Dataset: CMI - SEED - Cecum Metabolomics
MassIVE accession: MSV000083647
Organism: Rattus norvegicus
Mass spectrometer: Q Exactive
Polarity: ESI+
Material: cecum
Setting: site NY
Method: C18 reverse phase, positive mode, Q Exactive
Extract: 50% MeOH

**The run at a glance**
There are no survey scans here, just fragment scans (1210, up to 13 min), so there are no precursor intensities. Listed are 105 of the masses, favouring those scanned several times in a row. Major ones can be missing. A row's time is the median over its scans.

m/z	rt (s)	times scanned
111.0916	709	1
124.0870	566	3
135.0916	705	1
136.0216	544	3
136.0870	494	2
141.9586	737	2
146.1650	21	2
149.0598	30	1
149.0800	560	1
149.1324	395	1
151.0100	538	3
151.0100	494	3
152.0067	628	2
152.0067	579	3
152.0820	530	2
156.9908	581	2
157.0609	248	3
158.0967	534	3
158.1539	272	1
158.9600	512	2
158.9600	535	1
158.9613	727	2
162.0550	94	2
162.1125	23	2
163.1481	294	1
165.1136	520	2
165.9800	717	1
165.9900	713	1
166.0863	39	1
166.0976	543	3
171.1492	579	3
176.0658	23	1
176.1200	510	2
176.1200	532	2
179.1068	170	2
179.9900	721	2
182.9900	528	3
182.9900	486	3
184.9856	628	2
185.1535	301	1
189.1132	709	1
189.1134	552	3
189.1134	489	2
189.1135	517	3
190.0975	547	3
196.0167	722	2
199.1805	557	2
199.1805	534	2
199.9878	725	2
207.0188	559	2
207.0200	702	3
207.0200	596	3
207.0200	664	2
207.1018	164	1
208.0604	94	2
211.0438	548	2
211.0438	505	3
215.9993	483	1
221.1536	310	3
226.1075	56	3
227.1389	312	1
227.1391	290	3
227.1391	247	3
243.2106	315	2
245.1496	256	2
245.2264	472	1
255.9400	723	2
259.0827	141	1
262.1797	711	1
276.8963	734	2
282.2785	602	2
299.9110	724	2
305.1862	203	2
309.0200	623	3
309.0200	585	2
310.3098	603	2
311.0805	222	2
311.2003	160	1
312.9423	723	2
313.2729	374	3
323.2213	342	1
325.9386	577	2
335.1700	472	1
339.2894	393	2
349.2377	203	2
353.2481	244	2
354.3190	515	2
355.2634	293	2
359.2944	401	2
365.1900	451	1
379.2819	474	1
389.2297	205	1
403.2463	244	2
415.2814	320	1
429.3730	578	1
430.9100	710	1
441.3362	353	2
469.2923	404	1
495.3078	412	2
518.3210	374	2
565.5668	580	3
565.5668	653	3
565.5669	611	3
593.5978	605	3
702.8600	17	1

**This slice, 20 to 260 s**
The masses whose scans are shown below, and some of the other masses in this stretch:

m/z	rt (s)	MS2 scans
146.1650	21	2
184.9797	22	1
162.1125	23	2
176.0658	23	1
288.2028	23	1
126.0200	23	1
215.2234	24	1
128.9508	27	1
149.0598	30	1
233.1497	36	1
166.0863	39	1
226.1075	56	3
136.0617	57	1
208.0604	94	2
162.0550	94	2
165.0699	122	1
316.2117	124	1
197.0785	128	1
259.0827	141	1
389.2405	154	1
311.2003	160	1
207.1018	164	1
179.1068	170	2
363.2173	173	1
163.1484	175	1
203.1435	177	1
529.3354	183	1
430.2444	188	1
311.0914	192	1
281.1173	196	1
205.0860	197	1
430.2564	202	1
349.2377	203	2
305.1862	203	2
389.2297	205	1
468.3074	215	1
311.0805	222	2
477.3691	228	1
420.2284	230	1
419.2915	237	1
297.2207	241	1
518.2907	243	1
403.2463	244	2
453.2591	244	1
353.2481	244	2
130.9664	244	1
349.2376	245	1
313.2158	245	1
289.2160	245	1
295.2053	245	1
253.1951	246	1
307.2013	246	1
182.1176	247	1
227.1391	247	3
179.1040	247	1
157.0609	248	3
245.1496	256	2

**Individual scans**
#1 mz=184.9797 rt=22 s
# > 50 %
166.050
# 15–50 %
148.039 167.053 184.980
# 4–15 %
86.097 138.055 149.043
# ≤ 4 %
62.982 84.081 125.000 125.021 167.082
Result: Formula: undetermined. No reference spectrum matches.

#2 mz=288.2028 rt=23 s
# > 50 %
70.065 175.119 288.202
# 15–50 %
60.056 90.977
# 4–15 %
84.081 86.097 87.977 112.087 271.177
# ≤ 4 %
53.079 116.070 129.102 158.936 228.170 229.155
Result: Ion C12H26N5O3+, likely [M+H]+ of C12H25N5O3; structure open.
Peaks: m/z 288.202 C12H26N5O3+ precursor; m/z 271.177 C12H23N4O3+ (NH3 lost); m/z 229.155 C11H21N2O3+ (CH5N3 lost); m/z 228.170 C11H22N3O2+ (CH4N2O lost); m/z 175.119 C6H15N4O2+; m/z 129.102 C6H13N2O+; m/z 112.087 C5H10N3+; m/z 86.097 C5H12N+; m/z 84.081 C5H10N+; m/z 70.065 C4H8N+
Candidates for C12H25N5O3 [M+H]+, with the chance of each: Arginylleucine, CC(C)CC(NC(=O)C(N)CCCNC(=N)N)C(=O)O 0.23; CCC(C)C(NC(=O)C(N)CCCN=C(N)N)C(=O)O 0.03; something else 0.74

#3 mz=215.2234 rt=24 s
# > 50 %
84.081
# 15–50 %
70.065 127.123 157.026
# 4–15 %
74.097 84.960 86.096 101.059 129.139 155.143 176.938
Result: Ion C11H27N4+, likely [M+H]+ of C11H26N4; structure open.
Peaks: m/z 129.139 C7H17N2+ (C4H10N2 lost); m/z 127.123 C7H15N2+ (C4H12N2 lost); m/z 86.096 C5H12N+; m/z 84.081 C5H10N+; m/z 74.097 C4H12N+; m/z 70.065 C4H8N+
Candidates for C11H26N4 [M+H]+, with the chance of each: C=NCCCNCCCCNCCCN 0.25; 1,4,8,12-tetrazacyclopentadecane, C1CNCCCNCCNCCCNC1 0.03; something else 0.72

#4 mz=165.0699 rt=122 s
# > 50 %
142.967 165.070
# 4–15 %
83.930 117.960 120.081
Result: Best ion formula, uncertain: C13H9+. Possibly formed in the source.

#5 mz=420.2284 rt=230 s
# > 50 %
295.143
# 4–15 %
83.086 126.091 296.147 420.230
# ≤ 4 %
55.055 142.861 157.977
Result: Ion C25H30N3O3+, likely [M+H]+ of C25H29N3O3; structure open.
Peaks: m/z 420.230 C25H30N3O3+ precursor; m/z 295.143 C18H19N2O2+; m/z 126.091 C7H12NO+; m/z 83.086 C6H11+

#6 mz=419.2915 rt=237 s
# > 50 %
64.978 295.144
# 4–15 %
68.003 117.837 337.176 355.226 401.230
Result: Ion formula C27H40NaO2+; adduct and structure open. This ion alone may not settle the call. Much of the strong signal is not assigned to this ion.

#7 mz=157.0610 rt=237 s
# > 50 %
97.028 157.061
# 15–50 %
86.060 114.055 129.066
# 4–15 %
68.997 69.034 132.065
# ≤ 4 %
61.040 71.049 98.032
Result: Ion formula C6H9N2O3+; adduct and structure open. Likely class: Diazines. Possibly formed in the source.
Peaks: m/z 157.061 C6H9N2O3+ precursor; m/z 129.066 C5H9N2O2+ (CO lost); m/z 114.055 C5H8NO2+ (HNCO lost); m/z 97.028 C5H5O2+ (CH4N2O lost); m/z 86.060 C4H8NO+ (C2HNO2 lost); m/z 69.034 C4H5O+ (C2H4N2O2 lost); m/z 68.997 C3HO2+ (C3H8N2O lost)

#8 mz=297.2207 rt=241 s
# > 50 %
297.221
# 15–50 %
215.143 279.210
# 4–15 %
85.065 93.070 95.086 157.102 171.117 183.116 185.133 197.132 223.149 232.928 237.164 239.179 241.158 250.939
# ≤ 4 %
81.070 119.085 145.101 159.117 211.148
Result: Ion formula C21H29O+; adduct and structure open.
Peaks: m/z 297.221 C21H29O+ precursor; m/z 279.210 C21H27+ (H2O lost); m/z 241.158 C17H21O+ (C4H8 lost); m/z 239.179 C18H23+ (C3H6O lost); m/z 237.164 C18H21+ (C3H8O lost); m/z 223.149 C17H19+ (C4H10O lost); m/z 215.143 C15H19O+ (C6H10 lost); m/z 211.148 C16H19+ (C5H10O lost); m/z 197.132 C15H17+; m/z 185.133 C14H17+; m/z 183.116 C14H15+; m/z 171.117 C13H15+; m/z 159.117 C12H15+; m/z 157.102 C12H13+; m/z 145.101 C11H13+; m/z 119.085 C9H11+; m/z 95.086 C7H11+; m/z 93.070 C7H9+; m/z 85.065 C5H9O+; m/z 81.070 C6H9+
Candidates, with the chance of each: CC(=O)C1CCC2C3=CC=C4C=CCCC4(C)C3CCC12C as [M+H]+ 0.34; 7-Dehydropregnenolone, CC(=O)C1CCC2C3=CC=C4CC(O)CCC4(C)C3CCC12C as [M+H-H2O]+ 0.18; something else 0.48

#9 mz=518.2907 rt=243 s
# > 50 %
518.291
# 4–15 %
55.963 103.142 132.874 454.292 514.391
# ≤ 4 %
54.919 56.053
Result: Best ion formula, uncertain: C27H45NNaO5S+. This scan alone may not settle the call.

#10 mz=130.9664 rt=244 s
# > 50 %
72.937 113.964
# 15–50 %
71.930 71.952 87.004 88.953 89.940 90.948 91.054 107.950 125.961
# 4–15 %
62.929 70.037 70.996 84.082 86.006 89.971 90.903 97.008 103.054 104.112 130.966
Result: Likely inorganic or metal-containing ion.

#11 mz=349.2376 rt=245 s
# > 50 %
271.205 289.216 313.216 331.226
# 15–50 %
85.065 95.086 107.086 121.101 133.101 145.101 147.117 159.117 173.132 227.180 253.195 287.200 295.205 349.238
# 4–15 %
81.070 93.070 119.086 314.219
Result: Ion C21H33O4+, likely [M+H]+ of C21H32O4; structure open.
Peaks: m/z 349.238 C21H33O4+ precursor; m/z 331.226 C21H31O3+ (H2O lost); m/z 313.216 C21H29O2+ (2 H2O lost); m/z 295.205 C21H27O+ (3 H2O lost); m/z 289.216 C19H29O2+ (C2H4O2 lost); m/z 287.200 C19H27O2+ (C2H6O2 lost); m/z 271.205 C19H27O+ (C2H6O3 lost); m/z 253.195 C19H25+; m/z 227.180 C17H23+; m/z 173.132 C13H17+; m/z 159.117 C12H15+; m/z 147.117 C11H15+; m/z 145.101 C11H13+; m/z 133.101 C10H13+; m/z 121.101 C9H13+; m/z 119.086 C9H11+; m/z 107.086 C8H11+; m/z 95.086 C7H11+; m/z 93.070 C7H9+; m/z 85.065 C5H9O+; m/z 81.070 C6H9+
Candidates for C21H32O4 [M+H]+, with the chance of each: CC(=O)C1(O)CCC2C3CCC4CC(O)CCC4(C)C3C(=O)CC21C 0.35; CC(=O)C1CCC2C3CCC4CC(O)C(O)CC4(C)C3C(=O)CC12C 0.09; Alfadolone, CC12CC(=O)C3C(CCC4CC(O)CCC43C)C1CCC2C(=O)CO 0.08; CC(=O)C1CCC2C3CCC4CC(=O)C(O)(O)CC4(C)C3CCC12C 0.04; CC(=O)C1CCC2C3CCC4CC5(O)CCC4(C)C3(O5)C(O)CC12C 0.03; something else 0.41

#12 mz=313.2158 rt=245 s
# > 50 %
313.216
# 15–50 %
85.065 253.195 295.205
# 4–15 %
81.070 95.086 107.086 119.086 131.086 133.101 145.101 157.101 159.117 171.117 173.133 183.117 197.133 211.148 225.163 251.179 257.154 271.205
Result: Appears at about the same time as scan 11, and together they fit one molecule, C21H32O4, as [M+H]+ there and [M+H-2H2O]+ here. So this ion is probably C21H29O2+.
Peaks: m/z 313.216 C21H29O2+ precursor; m/z 295.205 C21H27O+ (H2O lost); m/z 271.205 C19H27O+ (C2H2O lost); m/z 257.154 C17H21O2+ (C4H8 lost); m/z 253.195 C19H25+ (C2H4O2 lost); m/z 251.179 C19H23+ (C2H6O2 lost); m/z 225.163 C17H21+ (C4H8O2 lost); m/z 211.148 C16H19+; m/z 197.133 C15H17+; m/z 183.117 C14H15+; m/z 173.133 C13H17+; m/z 171.117 C13H15+; m/z 159.117 C12H15+; m/z 157.101 C12H13+; m/z 145.101 C11H13+; m/z 133.101 C10H13+; m/z 131.086 C10H11+; m/z 119.086 C9H11+; m/z 107.086 C8H11+; m/z 95.086 C7H11+; m/z 85.065 C5H9O+; m/z 81.070 C6H9+

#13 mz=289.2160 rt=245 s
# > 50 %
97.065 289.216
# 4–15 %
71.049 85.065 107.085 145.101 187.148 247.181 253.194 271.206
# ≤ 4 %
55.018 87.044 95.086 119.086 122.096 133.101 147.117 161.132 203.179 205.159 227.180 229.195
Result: Ion formula C19H29O2+; adduct and structure open.
Peaks: m/z 289.216 C19H29O2+ precursor; m/z 271.206 C19H27O+ (H2O lost); m/z 253.194 C19H25+ (2 H2O lost); m/z 229.195 C17H25+ (C2H4O2 lost); m/z 227.180 C17H23+ (C2H6O2 lost); m/z 205.159 C14H21O+ (C5H8O lost); m/z 203.179 C15H23+ (C4H6O2 lost); m/z 187.148 C14H19+; m/z 161.132 C12H17+; m/z 147.117 C11H15+; m/z 145.101 C11H13+; m/z 133.101 C10H13+; m/z 119.086 C9H11+; m/z 107.085 C8H11+; m/z 97.065 C6H9O+; m/z 95.086 C7H11+; m/z 87.044 C4H7O2+; m/z 85.065 C5H9O+; m/z 71.049 C4H7O+; m/z 55.018 C3H3O+

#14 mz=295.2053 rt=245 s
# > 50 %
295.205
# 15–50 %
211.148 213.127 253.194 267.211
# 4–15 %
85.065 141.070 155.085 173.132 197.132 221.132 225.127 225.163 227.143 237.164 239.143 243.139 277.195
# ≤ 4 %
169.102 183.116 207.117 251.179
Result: Ion formula C21H27O+; adduct and structure open.
Peaks: m/z 295.205 C21H27O+ precursor; m/z 277.195 C21H25+ (H2O lost); m/z 267.211 C20H27+ (CO lost); m/z 251.179 C19H23+ (C2H4O lost); m/z 239.143 C17H19O+ (C4H8 lost); m/z 237.164 C18H21+ (C3H6O lost); m/z 227.143 C16H19O+ (C5H8 lost); m/z 225.163 C17H21+ (C4H6O lost); m/z 225.127 C16H17O+ (C5H10 lost); m/z 221.132 C17H17+ (C4H10O lost); m/z 213.127 C15H17O+ (C6H10 lost); m/z 211.148 C16H19+ (C5H8O lost); m/z 207.117 C16H15+ (C5H12O lost); m/z 197.132 C15H17+ (C6H10O lost); m/z 183.116 C14H15+; m/z 173.132 C13H17+; m/z 169.102 C13H13+; m/z 155.085 C12H11+; m/z 141.070 C11H9+; m/z 85.065 C5H9O+

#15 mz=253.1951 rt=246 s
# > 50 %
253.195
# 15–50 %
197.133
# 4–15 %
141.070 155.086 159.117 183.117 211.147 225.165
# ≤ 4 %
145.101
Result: Ion formula C19H25+; adduct and structure open.
Peaks: m/z 253.195 C19H25+ precursor; m/z 211.147 C16H19+ (C3H6 lost); m/z 197.133 C15H17+ (C4H8 lost); m/z 183.117 C14H15+ (C5H10 lost); m/z 159.117 C12H15+ (C7H10 lost); m/z 155.086 C12H11+ (C7H14 lost); m/z 145.101 C11H13+; m/z 141.070 C11H9+

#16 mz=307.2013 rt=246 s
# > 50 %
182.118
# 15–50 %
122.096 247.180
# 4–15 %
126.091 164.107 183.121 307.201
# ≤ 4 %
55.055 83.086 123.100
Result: Best ion formula, uncertain: C17H27N2O3+.
Peaks: m/z 307.201 C17H27N2O3+ precursor; m/z 247.180 C15H23N2O+ (C2H4O2 lost); m/z 182.118 C10H16NO2+; m/z 164.107 C10H14NO+; m/z 126.091 C7H12NO+; m/z 122.096 C8H12N+

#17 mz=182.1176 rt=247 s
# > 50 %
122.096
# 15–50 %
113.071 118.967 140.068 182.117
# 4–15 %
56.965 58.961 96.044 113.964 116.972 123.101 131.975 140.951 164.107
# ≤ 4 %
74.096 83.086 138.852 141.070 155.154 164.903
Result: Ion C10H16NO2+, likely [M+H]+ of C10H15NO2; structure open.

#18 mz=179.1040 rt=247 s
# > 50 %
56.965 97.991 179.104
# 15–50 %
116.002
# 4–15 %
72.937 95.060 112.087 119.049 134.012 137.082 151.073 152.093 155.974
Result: Best ion formula, uncertain: C9H16NaO2+. This ion alone may not settle the call. Much of the strong signal is not assigned to this ion.

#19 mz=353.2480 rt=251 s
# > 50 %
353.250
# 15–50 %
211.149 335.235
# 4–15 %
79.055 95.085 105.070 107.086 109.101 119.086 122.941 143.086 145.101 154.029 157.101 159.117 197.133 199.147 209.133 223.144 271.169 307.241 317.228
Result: Neutral losses: 2 H2O to 317.228. By mass alone: 159.117 C12H15+, 157.101 C12H13+, 145.101 C11H13+, 143.086 C11H11+, 119.086 C9H11+, 109.101 C8H13+, 107.086 C8H11+, 105.070 C8H9+, 95.085 C7H11+, 79.055 C6H7+. Formula: undetermined. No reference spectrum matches.

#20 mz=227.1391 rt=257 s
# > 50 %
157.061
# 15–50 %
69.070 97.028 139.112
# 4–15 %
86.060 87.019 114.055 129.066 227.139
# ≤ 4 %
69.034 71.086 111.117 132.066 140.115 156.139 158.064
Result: Likely pentobarbital, CCCC(C)C1(CC)C(=O)NC(=O)NC1=O (C11H18N2O3, [M+H]+).
Peaks: m/z 227.139 C11H19N2O3+ precursor; m/z 157.061 C6H9N2O3+ (C5H10 lost); m/z 139.112 C9H15O+ (C2H4N2O2 lost); m/z 129.066 C5H9N2O2+ (C6H10O lost); m/z 114.055 C5H8NO2+; m/z 97.028 C5H5O2+; m/z 87.019 C2H3N2O2+; m/z 86.060 C4H8NO+; m/z 69.070 C5H9+
Candidates for C11H18N2O3 [M+H]+, with the chance of each: pentobarbital, CCCC(C)C1(CC)C(=O)NC(=O)NC1=O 0.83; 5-ethyl-5-pentan-3-yl-1,3-diazinane-2,4,6-trione, CCC(CC)C1(CC)C(=O)NC(=O)NC1=O 0.04; Amobarbital, CCC1(CCC(C)C)C(=O)N=C(O)NC1=O 0.03; something else 0.10

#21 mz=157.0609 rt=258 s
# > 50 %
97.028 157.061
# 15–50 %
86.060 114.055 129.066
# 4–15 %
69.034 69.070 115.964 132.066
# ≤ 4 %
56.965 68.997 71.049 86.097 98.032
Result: Ion formula C6H9N2O3+; adduct and structure open. Possibly formed in the source.
Peaks: m/z 157.061 C6H9N2O3+ precursor; m/z 129.066 C5H9N2O2+ (CO lost); m/z 114.055 C5H8NO2+ (HNCO lost); m/z 97.028 C5H5O2+ (CH4N2O lost); m/z 86.060 C4H8NO+ (C2HNO2 lost); m/z 69.070 C5H9+ (CN2O3 lost); m/z 69.034 C4H5O+ (C2H4N2O2 lost)

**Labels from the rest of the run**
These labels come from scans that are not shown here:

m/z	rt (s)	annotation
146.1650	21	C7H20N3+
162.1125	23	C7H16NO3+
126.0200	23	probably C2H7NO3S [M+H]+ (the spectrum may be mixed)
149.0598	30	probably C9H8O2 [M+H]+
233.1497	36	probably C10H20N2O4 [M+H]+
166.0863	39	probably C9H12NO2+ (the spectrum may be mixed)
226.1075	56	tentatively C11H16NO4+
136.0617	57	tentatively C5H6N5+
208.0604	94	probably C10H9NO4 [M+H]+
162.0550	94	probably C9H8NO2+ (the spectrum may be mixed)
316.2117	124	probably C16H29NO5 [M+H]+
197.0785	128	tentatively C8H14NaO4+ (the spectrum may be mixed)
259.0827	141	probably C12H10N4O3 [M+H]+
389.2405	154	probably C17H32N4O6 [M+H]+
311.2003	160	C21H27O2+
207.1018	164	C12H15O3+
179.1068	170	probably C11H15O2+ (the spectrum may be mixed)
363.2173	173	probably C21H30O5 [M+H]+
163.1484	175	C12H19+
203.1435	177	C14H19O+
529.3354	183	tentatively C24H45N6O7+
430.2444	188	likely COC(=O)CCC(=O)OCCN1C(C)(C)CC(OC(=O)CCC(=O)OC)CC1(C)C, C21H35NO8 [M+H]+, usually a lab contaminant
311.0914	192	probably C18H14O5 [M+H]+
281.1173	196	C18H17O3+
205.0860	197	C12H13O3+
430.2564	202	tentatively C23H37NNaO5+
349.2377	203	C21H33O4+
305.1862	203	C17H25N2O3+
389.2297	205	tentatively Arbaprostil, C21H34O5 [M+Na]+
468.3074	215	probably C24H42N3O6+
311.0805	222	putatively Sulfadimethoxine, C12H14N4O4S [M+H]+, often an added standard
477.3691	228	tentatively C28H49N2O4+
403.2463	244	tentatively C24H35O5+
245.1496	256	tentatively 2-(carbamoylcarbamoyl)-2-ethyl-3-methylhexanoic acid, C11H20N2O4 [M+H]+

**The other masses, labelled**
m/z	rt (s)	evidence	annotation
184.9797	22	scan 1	unknown
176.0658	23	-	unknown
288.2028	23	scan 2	probably C12H25N5O3 [M+H]+
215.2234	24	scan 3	probably C11H26N4 [M+H]+
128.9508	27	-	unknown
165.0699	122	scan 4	tentatively C13H9+
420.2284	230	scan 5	probably C25H29N3O3 [M+H]+
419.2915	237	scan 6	probably C27H40NaO2+ (the spectrum may be mixed)
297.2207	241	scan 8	C21H29O+
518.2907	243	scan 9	tentatively C27H45NNaO5S+
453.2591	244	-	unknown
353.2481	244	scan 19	unknown
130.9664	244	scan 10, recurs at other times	probably an inorganic or metal-containing ion (perhaps background, or a peak's tail)
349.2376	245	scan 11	probably C21H32O4 [M+H]+
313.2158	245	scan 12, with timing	probably [M+H-2H2O]+ of the molecule that gives 349.2376 (C21H32O4)
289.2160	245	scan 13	C19H29O2+
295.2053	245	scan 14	C21H27O+
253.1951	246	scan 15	C19H25+
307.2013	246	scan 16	tentatively C17H27N2O3+
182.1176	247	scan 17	probably C10H15NO2 [M+H]+
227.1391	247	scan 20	likely pentobarbital, C11H18N2O3 [M+H]+
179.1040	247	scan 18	tentatively C9H16NaO2+ (the spectrum may be mixed)
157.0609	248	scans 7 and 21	C6H9N2O3+

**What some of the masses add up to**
- At 245 s, 2 masses probably come from one molecule, C21H32O4: 349.2376 [M+H]+ and 313.2158 [M+H-2H2O]+.